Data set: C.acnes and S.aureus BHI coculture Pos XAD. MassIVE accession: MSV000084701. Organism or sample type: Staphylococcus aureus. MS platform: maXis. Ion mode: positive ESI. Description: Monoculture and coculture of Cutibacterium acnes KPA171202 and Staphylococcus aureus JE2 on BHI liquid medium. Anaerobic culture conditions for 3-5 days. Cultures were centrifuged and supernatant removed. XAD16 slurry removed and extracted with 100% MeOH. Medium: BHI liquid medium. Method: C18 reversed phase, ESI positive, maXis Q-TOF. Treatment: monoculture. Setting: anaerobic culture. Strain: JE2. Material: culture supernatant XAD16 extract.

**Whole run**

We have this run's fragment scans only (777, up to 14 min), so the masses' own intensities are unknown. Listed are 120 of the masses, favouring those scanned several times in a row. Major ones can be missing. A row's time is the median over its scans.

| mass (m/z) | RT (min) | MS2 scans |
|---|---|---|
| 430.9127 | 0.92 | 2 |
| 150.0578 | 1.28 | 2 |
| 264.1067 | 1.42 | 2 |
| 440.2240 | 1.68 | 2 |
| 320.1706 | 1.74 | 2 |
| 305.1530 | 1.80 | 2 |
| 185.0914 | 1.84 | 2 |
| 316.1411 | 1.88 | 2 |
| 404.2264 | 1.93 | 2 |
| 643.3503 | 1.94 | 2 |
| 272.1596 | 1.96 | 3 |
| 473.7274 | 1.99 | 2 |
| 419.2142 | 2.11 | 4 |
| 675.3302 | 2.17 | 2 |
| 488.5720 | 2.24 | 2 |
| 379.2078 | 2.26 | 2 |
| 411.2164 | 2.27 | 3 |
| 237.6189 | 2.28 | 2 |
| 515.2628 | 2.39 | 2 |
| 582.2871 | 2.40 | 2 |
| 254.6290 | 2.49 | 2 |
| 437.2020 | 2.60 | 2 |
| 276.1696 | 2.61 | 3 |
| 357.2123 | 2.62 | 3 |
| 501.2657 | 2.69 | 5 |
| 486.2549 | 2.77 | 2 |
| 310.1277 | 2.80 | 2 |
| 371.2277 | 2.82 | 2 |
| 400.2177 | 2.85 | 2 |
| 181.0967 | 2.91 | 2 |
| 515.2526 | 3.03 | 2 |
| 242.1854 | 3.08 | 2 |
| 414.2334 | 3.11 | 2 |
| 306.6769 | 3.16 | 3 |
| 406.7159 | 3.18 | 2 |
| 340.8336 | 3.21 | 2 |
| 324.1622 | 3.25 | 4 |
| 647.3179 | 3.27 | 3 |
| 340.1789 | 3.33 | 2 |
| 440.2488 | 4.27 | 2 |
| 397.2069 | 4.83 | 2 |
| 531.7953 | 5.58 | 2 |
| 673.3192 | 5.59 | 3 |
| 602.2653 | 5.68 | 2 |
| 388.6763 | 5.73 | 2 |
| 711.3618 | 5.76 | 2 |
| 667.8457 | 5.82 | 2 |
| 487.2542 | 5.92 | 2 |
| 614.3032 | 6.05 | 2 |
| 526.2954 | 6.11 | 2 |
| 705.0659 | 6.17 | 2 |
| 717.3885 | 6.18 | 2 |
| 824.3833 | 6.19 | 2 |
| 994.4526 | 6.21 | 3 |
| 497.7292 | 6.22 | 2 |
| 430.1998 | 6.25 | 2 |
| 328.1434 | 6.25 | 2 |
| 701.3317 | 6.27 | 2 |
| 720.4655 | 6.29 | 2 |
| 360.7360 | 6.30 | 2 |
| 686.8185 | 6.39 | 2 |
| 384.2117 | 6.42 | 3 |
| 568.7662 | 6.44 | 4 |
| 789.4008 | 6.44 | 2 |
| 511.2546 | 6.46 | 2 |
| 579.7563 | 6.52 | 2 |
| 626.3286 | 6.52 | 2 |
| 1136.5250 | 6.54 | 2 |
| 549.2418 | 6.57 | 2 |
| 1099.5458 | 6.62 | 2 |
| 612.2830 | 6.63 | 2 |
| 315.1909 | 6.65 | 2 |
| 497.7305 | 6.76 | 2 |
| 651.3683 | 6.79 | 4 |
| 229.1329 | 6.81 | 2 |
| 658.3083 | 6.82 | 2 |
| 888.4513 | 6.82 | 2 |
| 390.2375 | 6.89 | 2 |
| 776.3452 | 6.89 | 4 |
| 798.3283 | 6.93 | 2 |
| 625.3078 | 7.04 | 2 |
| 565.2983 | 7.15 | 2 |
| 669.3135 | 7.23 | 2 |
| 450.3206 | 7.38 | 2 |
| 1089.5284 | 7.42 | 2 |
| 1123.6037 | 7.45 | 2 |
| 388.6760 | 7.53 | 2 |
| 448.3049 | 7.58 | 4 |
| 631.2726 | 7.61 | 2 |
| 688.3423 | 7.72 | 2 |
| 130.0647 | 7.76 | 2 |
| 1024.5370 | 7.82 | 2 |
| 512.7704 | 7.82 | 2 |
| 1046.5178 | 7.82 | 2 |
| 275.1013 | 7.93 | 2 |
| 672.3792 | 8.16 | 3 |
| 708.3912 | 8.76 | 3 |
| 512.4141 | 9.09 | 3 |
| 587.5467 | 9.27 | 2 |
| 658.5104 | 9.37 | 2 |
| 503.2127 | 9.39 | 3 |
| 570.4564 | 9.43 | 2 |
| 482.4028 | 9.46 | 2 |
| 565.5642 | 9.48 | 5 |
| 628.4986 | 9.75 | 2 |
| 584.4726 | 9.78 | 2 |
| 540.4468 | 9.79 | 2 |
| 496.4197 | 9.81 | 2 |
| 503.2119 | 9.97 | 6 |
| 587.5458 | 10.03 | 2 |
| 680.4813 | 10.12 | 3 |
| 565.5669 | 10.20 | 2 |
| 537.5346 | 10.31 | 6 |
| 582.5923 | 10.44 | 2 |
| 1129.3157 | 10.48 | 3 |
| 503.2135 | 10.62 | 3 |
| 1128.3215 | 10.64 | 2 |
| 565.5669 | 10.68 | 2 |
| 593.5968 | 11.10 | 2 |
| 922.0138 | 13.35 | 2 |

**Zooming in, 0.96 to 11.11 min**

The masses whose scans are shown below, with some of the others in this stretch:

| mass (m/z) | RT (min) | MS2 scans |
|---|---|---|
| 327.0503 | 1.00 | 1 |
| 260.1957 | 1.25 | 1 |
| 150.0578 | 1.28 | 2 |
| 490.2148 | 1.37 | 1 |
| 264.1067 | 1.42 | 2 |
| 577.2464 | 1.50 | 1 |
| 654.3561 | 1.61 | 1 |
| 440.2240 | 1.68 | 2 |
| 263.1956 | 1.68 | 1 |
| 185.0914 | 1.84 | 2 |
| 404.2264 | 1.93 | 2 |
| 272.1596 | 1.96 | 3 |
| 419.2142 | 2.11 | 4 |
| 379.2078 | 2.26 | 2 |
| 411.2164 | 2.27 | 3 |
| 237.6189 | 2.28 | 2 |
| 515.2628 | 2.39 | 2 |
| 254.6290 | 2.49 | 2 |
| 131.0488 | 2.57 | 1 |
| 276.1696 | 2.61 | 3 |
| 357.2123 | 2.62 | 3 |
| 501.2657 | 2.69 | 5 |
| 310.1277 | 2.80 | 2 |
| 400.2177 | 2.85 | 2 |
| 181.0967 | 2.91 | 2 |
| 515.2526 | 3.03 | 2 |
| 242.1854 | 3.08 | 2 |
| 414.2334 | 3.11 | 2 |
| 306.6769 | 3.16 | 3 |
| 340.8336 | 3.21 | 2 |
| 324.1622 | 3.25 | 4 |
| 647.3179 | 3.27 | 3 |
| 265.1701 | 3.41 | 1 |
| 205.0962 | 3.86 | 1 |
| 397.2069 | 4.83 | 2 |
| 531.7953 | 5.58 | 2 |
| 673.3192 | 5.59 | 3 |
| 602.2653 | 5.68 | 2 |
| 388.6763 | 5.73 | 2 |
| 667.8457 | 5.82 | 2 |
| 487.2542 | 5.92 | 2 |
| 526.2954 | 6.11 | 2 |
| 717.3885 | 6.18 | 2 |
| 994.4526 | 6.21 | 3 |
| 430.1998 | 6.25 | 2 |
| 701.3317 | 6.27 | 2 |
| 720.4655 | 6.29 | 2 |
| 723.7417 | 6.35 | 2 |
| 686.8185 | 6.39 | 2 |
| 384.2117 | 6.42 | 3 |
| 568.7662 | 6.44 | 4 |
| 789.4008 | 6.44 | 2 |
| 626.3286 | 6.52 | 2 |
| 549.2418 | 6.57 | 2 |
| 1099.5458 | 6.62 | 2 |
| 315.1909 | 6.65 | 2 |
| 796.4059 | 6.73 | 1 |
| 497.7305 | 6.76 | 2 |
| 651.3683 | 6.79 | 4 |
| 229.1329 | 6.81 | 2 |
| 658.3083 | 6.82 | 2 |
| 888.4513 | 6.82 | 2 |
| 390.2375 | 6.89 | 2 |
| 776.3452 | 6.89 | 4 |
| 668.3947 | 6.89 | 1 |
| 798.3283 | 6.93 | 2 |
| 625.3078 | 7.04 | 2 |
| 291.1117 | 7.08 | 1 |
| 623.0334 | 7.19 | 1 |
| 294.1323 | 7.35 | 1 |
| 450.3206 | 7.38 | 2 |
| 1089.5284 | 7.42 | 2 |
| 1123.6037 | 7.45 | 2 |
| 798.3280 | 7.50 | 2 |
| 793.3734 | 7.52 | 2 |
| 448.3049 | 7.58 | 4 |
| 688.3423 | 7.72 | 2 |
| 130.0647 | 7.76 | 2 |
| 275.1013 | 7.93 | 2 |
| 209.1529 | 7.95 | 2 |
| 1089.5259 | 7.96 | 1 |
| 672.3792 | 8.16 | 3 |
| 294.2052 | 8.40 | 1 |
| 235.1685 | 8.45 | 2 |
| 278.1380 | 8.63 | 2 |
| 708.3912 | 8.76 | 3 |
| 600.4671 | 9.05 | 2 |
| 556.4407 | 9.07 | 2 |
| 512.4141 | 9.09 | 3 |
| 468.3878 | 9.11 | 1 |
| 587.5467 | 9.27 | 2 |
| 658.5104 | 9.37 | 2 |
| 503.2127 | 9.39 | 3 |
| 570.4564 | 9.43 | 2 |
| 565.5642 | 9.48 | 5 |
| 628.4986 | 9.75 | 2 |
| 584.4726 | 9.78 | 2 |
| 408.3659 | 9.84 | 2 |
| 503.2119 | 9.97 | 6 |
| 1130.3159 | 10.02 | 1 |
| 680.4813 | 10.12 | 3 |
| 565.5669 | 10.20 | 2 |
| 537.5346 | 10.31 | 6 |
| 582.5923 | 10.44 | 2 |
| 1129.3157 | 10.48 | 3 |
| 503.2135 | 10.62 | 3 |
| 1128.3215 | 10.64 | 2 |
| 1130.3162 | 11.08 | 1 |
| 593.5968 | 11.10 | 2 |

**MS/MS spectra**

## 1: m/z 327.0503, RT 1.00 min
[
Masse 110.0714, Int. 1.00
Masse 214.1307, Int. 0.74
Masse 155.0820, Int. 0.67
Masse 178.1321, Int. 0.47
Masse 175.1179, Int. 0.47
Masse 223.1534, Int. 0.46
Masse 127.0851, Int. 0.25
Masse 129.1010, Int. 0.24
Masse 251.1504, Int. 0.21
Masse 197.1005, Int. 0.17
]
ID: No annotation.

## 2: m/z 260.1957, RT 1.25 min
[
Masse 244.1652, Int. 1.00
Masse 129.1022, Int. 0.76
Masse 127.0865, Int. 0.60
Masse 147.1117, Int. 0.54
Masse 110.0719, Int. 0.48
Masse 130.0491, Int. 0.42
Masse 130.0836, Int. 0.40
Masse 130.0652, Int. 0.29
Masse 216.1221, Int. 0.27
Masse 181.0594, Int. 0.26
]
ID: Likely formula C12H25N3O3 ([M+H]+, ion C12H26N3O3+). (p = 0.79).
Peak assignments:
127.0865 = C6H11N2O+
129.1022 = C6H13N2O+
130.0491 = C5H8NO3+
130.0652 = C9H8N+
147.1117 = C6H15N2O2+
244.1652 = C11H22N3O3+ (loss of CH4)

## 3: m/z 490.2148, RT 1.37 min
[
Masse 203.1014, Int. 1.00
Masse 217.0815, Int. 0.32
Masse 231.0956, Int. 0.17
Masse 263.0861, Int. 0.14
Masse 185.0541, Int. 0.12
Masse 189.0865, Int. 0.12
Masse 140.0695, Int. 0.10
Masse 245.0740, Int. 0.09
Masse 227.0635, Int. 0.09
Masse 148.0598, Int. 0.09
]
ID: Ion formula probably C19H32N5O10+. (p = 0.69).
Peak assignments:
140.0695 = C7H10NO2+
148.0598 = C5H10NO4+
185.0541 = C7H9N2O4+
189.0865 = C7H13N2O4+
203.1014 = C8H15N2O4+
217.0815 = C8H13N2O5+
263.0861 = C9H15N2O7+

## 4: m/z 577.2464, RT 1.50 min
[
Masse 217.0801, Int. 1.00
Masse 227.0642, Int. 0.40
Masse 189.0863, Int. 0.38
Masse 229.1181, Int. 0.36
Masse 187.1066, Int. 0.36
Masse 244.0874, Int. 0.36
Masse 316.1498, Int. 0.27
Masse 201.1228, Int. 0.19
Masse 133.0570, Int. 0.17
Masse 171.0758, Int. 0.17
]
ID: Likely formula C22H36N6O12 ([M+H]+, ion C22H37N6O12+). (p = 0.86).
Peak assignments:
171.0758 = C7H11N2O3+
187.1066 = C8H15N2O3+
189.0863 = C7H13N2O4+
201.1228 = C9H17N2O3+
316.1498 = C13H22N3O6+

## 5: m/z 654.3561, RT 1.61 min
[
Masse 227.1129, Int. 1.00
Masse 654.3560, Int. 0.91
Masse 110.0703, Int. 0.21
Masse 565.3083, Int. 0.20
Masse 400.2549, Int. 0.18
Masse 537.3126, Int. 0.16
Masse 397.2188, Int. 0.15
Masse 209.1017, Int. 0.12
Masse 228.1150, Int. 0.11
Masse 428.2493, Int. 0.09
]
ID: Likely formula C28H47N9O9 ([M+H]+, ion C28H48N9O9+). (p = 0.99). Likely class: Polypeptides.
Peak assignments:
110.0703 = C5H8N3+
537.3126 = C24H41N8O6+
565.3083 = C25H41N8O7+ (loss of C3H7NO2)
654.3560 = precursor

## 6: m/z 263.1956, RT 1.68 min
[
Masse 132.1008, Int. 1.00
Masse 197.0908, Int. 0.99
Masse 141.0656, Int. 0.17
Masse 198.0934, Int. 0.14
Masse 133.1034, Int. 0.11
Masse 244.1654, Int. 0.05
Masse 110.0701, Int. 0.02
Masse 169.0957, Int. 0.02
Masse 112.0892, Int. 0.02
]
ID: Ion formula probably C12H27N2O4+. Much of the strong signal is not assigned to this ion.

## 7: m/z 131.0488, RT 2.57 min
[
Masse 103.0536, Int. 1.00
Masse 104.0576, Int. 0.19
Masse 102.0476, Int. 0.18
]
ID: The ion is C9H7O+. (p = 0.99).
Chance of each structure for C9H8O2 [M+H-H2O]+:
Cinnamic acid, O=C(O)C=Cc1ccccc1 (0.20)
something else (0.80)
Peak assignments:
103.0536 = C8H7+ (loss of CO)

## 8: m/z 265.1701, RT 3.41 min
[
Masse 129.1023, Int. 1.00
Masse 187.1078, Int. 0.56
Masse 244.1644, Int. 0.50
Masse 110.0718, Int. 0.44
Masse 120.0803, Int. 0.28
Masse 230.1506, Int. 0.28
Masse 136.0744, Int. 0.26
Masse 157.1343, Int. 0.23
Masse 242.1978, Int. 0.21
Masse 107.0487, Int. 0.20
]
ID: By mass alone: 129.1023 C6H13N2O+, 120.0803 C8H10N+.

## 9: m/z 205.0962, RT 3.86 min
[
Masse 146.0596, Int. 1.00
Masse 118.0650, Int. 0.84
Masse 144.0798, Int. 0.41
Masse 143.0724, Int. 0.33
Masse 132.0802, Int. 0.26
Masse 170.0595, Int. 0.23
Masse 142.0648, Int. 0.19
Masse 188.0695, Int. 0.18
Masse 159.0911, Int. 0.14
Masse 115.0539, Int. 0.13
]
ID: Neutral formula C11H12N2O2 ([M+H]+); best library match Tryptophan, SMILES NC(Cc1c[nH]c2ccccc12)C(=O)O. Regioisomers cannot be ruled out by MS2. Belongs to Indoles and derivatives.
Peak assignments:
115.0539 = C9H7+ (loss of C2H6N2O2)
118.0650 = C8H8N+ from *c1c[nH]c2ccccc12
132.0802 = C9H10N+ from *Cc1c[nH]c2ccccc12
142.0648 = C10H8N+ (loss of CH5NO2)
143.0724 = C10H9N+•
144.0798 = C10H10N+ (loss of CH3NO2)
146.0596 = C9H8NO+ (loss of C2H5NO)
159.0911 = C10H11N2+ tryptophan immonium
170.0595 = C11H8NO+ (loss of H2O + NH3)
188.0695 = C11H10NO2+ (loss of NH3)

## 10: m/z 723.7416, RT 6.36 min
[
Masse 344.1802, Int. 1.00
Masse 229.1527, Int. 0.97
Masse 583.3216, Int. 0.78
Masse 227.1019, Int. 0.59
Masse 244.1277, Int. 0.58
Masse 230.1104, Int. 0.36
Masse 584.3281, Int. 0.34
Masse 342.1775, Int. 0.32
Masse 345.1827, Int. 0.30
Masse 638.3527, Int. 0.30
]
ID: Not annotated.

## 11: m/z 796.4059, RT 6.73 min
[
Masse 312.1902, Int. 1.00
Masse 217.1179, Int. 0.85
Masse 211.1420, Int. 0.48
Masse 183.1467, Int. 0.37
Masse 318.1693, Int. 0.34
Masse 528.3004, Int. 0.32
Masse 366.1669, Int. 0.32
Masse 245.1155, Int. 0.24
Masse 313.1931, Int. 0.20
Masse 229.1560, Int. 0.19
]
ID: Unknown.

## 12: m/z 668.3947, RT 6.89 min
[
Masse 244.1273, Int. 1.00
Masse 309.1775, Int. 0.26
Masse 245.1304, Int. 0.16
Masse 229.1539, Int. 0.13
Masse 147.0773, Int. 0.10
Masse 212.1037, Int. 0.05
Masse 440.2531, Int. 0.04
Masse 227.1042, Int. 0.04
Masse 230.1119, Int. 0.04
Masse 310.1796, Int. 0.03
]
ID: Ion formula probably C31H54N7O9+. (p = 0.78).
Peak assignments:
229.1539 = C11H21N2O3+
244.1273 = C10H18N3O4+

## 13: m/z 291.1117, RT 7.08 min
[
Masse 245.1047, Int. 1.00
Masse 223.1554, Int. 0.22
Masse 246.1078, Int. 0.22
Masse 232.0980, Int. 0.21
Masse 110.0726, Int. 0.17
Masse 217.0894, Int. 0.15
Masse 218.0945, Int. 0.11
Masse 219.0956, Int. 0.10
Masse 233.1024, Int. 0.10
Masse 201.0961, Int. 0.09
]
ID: Candidate ion formulas, none certain: C10H19N4O4S+, score 0.13.

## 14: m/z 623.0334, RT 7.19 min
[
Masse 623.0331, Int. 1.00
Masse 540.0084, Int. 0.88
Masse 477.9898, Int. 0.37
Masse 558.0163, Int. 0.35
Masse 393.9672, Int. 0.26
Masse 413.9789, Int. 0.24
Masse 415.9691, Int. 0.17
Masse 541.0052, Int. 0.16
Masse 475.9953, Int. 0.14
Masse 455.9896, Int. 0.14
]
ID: No annotation.

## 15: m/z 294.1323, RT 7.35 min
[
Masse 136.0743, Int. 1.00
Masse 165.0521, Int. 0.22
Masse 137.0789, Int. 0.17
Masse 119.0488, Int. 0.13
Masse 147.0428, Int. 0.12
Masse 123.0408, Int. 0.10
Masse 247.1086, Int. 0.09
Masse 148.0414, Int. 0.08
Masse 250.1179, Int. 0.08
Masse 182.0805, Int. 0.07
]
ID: Likely formula C15H19NO5 ([M+H]+, ion C15H20NO5+). (p = 0.98). Likely class: Carboxylic acids and derivatives.
Peak assignments:
119.0488 = C8H7O+
136.0743 = C8H10NO+
147.0428 = C9H7O2+
182.0805 = C9H12NO3+

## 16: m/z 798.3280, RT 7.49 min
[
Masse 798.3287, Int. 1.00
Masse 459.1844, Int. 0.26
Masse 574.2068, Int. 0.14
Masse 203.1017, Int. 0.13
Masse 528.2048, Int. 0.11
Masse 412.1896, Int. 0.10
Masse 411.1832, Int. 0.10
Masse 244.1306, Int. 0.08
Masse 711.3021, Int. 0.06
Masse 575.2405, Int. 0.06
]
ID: Likely formula C35H49N7O13 ([M+Na]+, ion C35H49N7NaO13+). This ion alone may not settle the call. (p = 0.89)

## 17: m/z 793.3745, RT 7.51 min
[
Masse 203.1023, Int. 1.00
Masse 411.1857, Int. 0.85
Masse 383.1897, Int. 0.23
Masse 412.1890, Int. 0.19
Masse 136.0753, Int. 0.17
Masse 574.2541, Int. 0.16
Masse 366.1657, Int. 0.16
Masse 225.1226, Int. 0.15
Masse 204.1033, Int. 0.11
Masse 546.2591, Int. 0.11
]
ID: Comes out with scan 16, and the two masses fit one molecule, C35H49N7O13, as [M+Na]+ there and [M+NH4]+ here. So this ion is probably C35H53N8O13+.
Peak assignments:
136.0753 = C8H10NO+
225.1226 = C11H17N2O3+
546.2591 = C19H40N5O13+
574.2541 = C32H36N3O7+

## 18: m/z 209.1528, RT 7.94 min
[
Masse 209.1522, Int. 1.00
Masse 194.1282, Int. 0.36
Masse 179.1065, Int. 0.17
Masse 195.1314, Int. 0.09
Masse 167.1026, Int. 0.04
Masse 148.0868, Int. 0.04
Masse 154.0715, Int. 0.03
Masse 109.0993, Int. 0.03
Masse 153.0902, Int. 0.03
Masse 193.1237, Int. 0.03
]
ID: The ion is C13H21O2+. This scan alone may not settle the call.

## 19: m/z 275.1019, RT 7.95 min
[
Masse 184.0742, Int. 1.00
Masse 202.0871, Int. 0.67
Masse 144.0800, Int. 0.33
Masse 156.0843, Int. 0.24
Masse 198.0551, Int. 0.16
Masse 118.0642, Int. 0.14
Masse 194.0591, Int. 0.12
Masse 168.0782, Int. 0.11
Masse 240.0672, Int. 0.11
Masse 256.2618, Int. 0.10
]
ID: By mass alone: 144.0800 C10H10N+, 118.0642 C8H8N+.

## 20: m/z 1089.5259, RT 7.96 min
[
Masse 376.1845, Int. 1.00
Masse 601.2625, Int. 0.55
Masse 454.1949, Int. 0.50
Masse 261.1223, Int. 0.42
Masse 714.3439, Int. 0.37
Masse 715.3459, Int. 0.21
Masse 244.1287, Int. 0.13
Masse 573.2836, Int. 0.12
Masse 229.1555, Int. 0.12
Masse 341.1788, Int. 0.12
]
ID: Unassigned.

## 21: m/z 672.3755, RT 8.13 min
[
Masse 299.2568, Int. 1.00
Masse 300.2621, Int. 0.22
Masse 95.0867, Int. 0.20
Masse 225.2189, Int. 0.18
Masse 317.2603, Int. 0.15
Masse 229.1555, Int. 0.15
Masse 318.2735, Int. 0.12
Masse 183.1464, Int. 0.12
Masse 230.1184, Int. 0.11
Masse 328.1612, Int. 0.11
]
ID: No confident match or formula.

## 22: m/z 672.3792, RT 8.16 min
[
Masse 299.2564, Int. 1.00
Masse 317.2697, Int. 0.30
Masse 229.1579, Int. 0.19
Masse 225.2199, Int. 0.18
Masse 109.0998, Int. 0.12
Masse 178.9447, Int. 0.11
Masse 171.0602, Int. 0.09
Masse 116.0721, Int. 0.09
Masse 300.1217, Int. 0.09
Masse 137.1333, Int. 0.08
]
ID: Ion formula probably C30H58NO15+. This ion alone may not settle the call. (p = 0.63).
Peak assignments:
109.0998 = C8H13+
225.2199 = C15H29O+
229.1579 = C16H21O+
299.2564 = C18H35O3+
300.1217 = C17H18NO4+
317.2697 = C21H35NO+•

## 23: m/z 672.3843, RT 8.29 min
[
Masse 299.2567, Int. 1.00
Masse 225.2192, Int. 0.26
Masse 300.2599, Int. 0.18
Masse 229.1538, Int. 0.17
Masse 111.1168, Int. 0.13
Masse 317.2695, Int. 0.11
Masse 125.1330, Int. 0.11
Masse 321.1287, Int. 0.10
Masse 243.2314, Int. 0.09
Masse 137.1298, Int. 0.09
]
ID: By mass alone: 125.1330 C9H17+, 111.1168 C8H15+.

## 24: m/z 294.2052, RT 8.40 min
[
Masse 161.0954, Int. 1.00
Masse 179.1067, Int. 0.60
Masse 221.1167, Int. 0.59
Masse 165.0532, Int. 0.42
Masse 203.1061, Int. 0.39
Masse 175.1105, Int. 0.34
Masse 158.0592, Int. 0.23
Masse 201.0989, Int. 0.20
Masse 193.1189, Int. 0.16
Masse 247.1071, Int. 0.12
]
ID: The ion is C17H28NO3+. (p = 1.00).
Peak assignments:
158.0592 = C10H8NO+
161.0954 = C11H13O+
165.0532 = C9H9O3+
175.1105 = C12H15O+
179.1067 = C11H15O2+
221.1167 = C13H17O3+ (loss of C4H11N)

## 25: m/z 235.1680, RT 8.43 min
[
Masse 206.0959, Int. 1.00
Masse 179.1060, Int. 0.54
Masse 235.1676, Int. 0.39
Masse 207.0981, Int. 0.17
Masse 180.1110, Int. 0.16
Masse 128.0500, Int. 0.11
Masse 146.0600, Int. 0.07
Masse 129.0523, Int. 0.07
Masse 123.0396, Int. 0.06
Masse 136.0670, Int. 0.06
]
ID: Ion formula probably C15H23O2+.

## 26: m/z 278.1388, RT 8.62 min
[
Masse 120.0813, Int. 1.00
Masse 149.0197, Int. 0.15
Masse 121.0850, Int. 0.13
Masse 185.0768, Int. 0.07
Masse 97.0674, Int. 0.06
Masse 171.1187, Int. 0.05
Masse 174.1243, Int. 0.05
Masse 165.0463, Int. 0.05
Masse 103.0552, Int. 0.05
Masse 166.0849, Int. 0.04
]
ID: Likely formula C15H19NO4 ([M+H]+, ion C15H20NO4+). (p = 0.77). Likely class: Carboxylic acids and derivatives. This scan alone may not settle the call.
Peak assignments:
120.0813 = C8H10N+
166.0849 = C9H12NO2+

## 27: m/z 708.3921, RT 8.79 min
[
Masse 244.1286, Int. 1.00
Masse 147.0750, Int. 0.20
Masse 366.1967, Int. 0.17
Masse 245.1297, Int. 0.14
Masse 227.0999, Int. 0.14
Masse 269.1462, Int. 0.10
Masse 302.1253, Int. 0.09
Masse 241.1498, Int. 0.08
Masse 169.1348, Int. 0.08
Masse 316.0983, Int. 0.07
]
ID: Ion formula probably C38H54N5O8+. This scan alone may not settle the call. (p = 0.64).
Peak assignments:
241.1498 = C7H21N4O5+
244.1286 = C10H18N3O4+

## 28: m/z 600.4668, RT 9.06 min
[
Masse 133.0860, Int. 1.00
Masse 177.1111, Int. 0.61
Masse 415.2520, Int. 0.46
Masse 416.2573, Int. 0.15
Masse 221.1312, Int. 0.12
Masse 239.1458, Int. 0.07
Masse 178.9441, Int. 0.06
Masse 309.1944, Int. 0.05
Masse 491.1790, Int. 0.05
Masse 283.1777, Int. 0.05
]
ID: [M+NH4]+ of C30H62O10; a weak lead is Polidocanol, CCCCCCCCCCCCOCCOCCOCCOCCOCCOCCOCCOCCOCCO or something close to it. (p = 0.66). Likely class: Organooxygen compounds.
Peak assignments:
133.0860 = C6H13O3+
177.1111 = C8H17O4+
221.1312 = C17H17+
415.2520 = C18H39O10+

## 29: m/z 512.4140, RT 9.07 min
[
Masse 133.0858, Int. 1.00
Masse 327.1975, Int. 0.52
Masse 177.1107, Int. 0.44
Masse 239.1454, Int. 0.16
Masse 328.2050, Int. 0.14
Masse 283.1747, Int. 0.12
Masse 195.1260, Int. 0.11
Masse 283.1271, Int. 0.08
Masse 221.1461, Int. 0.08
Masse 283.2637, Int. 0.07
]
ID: Ion formula probably C26H58NO8+. This scan alone may not settle the call. (p = 0.79).
Chance of each structure for C26H54O8 [M+NH4]+:
Dodecylheptaglycol, CCCCCCCCCCCCOCCOCCOCCOCCOCCOCCOCCO (0.28)
something else (0.72)
Peak assignments:
133.0858 = C6H13O3+
177.1107 = C8H17O4+
283.1747 = C12H27O7+

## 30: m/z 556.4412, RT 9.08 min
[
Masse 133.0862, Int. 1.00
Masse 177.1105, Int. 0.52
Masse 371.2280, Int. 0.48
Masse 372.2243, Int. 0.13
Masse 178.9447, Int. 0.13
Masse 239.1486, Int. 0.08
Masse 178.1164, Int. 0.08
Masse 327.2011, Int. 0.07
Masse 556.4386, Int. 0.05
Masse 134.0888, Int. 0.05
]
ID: [M+NH4]+ of C28H58O9; a weak lead is Octaethylene glycol monododecyl ether, CCCCCCCCCCCCOCCOCCOCCOCCOCCOCCOCCOCCO or something close to it. (p = 0.65). Likely class: Organooxygen compounds.
Peak assignments:
133.0862 = C6H13O3+
177.1105 = C8H17O4+
239.1486 = C10H23O6+
327.2011 = C14H31O8+
371.2280 = C16H35O9+
556.4386 = precursor

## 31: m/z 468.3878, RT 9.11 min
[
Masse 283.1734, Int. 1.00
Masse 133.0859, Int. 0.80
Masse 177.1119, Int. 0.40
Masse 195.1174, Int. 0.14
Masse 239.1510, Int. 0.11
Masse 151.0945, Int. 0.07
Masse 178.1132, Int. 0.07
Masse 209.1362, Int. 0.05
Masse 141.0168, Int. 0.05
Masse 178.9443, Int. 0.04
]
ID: Likely formula C24H50O7 ([M+NH4]+, ion C24H54NO7+). (p = 0.94). Likely class: Organooxygen compounds.
Peak assignments:
283.1734 = C12H27O7+

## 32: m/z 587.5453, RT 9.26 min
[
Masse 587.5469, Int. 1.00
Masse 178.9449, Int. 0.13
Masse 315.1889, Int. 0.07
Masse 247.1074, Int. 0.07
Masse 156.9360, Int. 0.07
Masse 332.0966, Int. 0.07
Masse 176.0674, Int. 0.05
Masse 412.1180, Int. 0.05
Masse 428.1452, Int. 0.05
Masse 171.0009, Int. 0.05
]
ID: The ion is C36H72N2NaO2+. This ion alone may not settle the call.

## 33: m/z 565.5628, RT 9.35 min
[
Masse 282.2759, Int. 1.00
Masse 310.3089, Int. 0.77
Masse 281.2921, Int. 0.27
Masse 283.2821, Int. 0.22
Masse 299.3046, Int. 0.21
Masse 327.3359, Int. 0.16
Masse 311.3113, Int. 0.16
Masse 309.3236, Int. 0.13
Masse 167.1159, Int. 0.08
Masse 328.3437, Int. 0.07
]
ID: The ion is C36H73N2O2+. This scan alone may not settle the call. Much of the strong signal is not assigned to this ion.

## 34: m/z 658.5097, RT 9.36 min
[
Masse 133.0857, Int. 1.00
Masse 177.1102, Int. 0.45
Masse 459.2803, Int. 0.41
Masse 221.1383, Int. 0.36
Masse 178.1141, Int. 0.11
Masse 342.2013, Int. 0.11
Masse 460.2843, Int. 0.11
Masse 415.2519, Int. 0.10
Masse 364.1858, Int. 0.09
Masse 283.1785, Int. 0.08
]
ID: Ion formula probably C33H72NO11+. This scan alone may not settle the call. (p = 0.72).
Chance of each structure for C33H68O11 [M+NH4]+:
C13-Alcohol-10-ethoxylate, CCCCCCCCCCCCCOCCOCCOCCOCCOCCOCCOCCOCCOCCOCCO (0.19)
something else (0.81)
Peak assignments:
133.0857 = C6H13O3+
221.1383 = C10H21O5+
342.2013 = C18H30O6+•
415.2519 = C18H39O10+
459.2803 = C20H43O11+

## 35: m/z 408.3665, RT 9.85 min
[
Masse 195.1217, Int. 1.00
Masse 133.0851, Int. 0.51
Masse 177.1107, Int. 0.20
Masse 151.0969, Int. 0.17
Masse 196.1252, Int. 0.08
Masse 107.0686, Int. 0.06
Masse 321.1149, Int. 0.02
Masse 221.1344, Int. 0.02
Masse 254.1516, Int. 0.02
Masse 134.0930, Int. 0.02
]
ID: Likely formula C22H46O5 ([M+NH4]+, ion C22H50NO5+). (p = 0.90).
Chance of each structure for C22H46O5 [M+NH4]+:
2-[2-[2-(2-tetradecoxyethoxy)ethoxy]ethoxy]ethanol, CCCCCCCCCCCCCCOCCOCCOCCOCCO (0.47)
CCCCCCCCCCC(C)CCOCCOCCOCCOCCO (in silico) (0.03)
something else (0.50)
Peak assignments:
151.0969 = C6H15O4+
195.1217 = C8H19O5+

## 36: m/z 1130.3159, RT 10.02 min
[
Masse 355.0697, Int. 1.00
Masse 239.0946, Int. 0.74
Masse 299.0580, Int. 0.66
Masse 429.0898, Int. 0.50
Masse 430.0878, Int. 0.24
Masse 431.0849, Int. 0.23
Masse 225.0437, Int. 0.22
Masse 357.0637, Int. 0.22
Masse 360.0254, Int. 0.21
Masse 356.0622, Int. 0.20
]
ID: Reads as siloxane background ion. (p = 0.95)

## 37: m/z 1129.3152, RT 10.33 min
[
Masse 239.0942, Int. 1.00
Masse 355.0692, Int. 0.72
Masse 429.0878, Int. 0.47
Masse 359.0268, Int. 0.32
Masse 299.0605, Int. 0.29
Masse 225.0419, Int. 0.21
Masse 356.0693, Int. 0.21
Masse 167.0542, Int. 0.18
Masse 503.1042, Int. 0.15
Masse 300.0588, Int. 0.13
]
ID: Reads as siloxane background ion. (p = 0.95)

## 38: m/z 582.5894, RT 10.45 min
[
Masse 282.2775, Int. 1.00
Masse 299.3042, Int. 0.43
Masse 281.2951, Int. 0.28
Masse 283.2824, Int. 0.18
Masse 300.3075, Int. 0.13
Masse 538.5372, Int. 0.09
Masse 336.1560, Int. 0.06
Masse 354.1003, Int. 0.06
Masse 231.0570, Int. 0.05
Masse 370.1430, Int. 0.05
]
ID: Ion formula probably C36H76N3O2+. This ion alone may not settle the call. (p = 0.89).
Peak assignments:
281.2951 = C18H37N2+
282.2775 = C18H36NO+
299.3042 = C18H39N2O+

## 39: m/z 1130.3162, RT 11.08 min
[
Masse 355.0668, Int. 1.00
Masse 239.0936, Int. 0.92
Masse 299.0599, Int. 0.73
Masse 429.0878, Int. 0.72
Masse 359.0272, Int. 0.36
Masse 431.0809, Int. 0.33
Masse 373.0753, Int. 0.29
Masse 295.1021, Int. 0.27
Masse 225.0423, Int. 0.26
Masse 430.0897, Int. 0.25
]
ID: Reads as siloxane background ion. (p = 0.95)

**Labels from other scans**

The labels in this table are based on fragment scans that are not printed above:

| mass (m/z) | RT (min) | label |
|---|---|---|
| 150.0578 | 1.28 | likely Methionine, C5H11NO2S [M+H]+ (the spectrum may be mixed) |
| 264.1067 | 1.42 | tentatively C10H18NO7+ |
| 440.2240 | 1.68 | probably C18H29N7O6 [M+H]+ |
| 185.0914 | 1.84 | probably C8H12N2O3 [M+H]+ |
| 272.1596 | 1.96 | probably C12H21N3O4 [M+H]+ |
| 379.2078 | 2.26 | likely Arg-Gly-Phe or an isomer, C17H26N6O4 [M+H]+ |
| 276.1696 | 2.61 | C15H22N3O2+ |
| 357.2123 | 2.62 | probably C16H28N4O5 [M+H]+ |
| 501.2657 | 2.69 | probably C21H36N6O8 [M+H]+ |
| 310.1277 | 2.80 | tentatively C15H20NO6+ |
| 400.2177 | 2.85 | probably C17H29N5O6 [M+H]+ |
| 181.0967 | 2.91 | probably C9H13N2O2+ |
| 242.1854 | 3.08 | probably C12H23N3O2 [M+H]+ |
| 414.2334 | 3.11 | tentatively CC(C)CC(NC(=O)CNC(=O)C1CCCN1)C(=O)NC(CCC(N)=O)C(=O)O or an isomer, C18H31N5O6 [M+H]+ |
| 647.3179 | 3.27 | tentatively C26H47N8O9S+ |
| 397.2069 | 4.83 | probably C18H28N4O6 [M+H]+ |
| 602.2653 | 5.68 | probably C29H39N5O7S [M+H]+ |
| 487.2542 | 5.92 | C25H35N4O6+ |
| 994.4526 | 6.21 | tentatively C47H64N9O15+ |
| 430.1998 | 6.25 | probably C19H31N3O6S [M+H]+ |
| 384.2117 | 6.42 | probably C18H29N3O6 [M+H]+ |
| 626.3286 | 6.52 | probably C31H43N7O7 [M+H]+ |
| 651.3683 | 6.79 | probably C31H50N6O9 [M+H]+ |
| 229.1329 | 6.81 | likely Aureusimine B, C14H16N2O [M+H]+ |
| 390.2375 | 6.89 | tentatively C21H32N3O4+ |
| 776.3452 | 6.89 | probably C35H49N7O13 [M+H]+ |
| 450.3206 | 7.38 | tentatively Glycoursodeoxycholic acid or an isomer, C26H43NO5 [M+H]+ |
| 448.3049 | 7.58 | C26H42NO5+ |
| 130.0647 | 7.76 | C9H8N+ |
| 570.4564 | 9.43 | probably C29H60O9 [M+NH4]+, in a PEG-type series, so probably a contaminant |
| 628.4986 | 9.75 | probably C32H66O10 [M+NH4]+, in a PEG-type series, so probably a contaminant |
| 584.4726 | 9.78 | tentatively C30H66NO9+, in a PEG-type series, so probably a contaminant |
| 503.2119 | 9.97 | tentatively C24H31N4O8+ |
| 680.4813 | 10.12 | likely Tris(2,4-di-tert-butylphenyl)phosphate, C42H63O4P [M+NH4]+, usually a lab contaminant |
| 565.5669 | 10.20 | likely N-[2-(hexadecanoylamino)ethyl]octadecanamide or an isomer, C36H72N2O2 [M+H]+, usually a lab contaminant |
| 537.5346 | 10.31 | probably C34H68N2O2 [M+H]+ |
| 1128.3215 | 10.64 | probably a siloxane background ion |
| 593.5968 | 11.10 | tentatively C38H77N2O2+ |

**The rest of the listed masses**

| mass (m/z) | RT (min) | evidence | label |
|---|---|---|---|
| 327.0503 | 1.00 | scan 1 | not assigned |
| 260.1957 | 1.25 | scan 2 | probably C12H25N3O3 [M+H]+ |
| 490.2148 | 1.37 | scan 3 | tentatively C19H32N5O10+ |
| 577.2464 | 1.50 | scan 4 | probably C22H36N6O12 [M+H]+ |
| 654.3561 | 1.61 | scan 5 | probably C28H47N9O9 [M+H]+ |
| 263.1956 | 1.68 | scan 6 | tentatively C12H27N2O4+ (the spectrum may be mixed) |
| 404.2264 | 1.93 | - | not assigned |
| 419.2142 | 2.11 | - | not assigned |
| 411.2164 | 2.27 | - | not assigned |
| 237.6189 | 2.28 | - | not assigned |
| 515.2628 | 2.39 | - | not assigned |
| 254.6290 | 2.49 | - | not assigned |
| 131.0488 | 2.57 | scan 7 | C9H7O+ |
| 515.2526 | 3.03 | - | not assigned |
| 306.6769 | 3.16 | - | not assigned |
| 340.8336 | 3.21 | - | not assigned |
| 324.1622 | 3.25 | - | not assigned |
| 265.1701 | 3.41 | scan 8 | not assigned |
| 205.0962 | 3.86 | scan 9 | putatively Tryptophan, C11H12N2O2 [M+H]+ |
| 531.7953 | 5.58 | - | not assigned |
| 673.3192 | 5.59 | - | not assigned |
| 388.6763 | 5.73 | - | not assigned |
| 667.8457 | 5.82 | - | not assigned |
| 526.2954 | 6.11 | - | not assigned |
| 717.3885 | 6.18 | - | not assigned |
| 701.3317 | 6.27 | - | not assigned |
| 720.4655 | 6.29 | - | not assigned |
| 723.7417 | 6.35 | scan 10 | not assigned |
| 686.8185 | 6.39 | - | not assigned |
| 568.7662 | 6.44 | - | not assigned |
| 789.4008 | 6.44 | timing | probably [2M+Na]+ of the molecule that gives 384.2117 (C18H29N3O6) |
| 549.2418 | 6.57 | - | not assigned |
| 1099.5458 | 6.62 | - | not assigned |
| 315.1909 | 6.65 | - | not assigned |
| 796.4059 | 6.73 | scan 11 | not assigned |
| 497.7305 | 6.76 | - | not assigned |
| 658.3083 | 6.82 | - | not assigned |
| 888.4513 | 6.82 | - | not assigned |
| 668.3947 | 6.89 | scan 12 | tentatively C31H54N7O9+ |
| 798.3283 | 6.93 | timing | probably [M+Na]+ of the molecule that gives 776.3452 (C35H49N7O13) |
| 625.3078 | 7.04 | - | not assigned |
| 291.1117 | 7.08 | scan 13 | not assigned |
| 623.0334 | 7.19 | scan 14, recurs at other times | not assigned (perhaps background, or a peak's tail) |
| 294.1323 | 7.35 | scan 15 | probably C15H19NO5 [M+H]+ |
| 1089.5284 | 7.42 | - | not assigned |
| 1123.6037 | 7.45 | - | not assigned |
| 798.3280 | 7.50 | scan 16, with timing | probably [M+Na]+ of the molecule that gives 793.3734 (C35H49N7O13) |
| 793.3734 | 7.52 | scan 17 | probably C35H49N7O13 [M+NH4]+ |
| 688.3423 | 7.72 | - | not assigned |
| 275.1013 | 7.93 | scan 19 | not assigned |
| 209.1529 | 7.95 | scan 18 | probably C13H21O2+ |
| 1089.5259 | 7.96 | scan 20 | not assigned |
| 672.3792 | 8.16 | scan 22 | tentatively C30H58NO15+ |
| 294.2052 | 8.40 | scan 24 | C17H28NO3+ |
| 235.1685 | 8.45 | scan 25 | tentatively C15H23O2+ |
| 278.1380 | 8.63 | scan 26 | probably C15H19NO4 [M+H]+ |
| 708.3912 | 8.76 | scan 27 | tentatively C38H54N5O8+ |
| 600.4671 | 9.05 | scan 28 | tentatively Polidocanol or an isomer, C30H62O10 [M+NH4]+, usually a lab contaminant |
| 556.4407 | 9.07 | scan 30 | tentatively Octaethylene glycol monododecyl ether or an isomer, C28H58O9 [M+NH4]+, usually a lab contaminant |
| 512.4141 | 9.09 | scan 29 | tentatively C26H58NO8+, in a PEG-type series, so probably a contaminant |
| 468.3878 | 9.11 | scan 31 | probably C24H50O7 [M+NH4]+, in a PEG-type series, so probably a contaminant |
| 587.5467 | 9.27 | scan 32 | probably C36H72N2NaO2+ |
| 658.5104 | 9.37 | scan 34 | tentatively C33H72NO11+ |
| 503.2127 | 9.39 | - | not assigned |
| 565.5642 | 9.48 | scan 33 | probably C36H73N2O2+ (the spectrum may be mixed) |
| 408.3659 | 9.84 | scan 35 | probably C22H46O5 [M+NH4]+, in a PEG-type series, so probably a contaminant |
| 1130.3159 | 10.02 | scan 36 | probably a siloxane background ion |
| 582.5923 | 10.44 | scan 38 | tentatively C36H76N3O2+ |
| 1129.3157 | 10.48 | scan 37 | probably a siloxane background ion |
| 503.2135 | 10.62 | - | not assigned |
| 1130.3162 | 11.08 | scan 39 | probably a siloxane background ion |

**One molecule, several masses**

- At 6.42 min, 2 masses probably come from one molecule, C18H29N3O6: 384.2117 [M+H]+ and 789.4008 [2M+Na]+.
- At 6.89 min, 2 masses probably come from one molecule, C35H49N7O13: 776.3452 [M+H]+ and 798.3283 [M+Na]+.
- At 7.52 min, 2 masses probably come from one molecule, C35H49N7O13: 793.3734 [M+NH4]+ and 798.3280 [M+Na]+.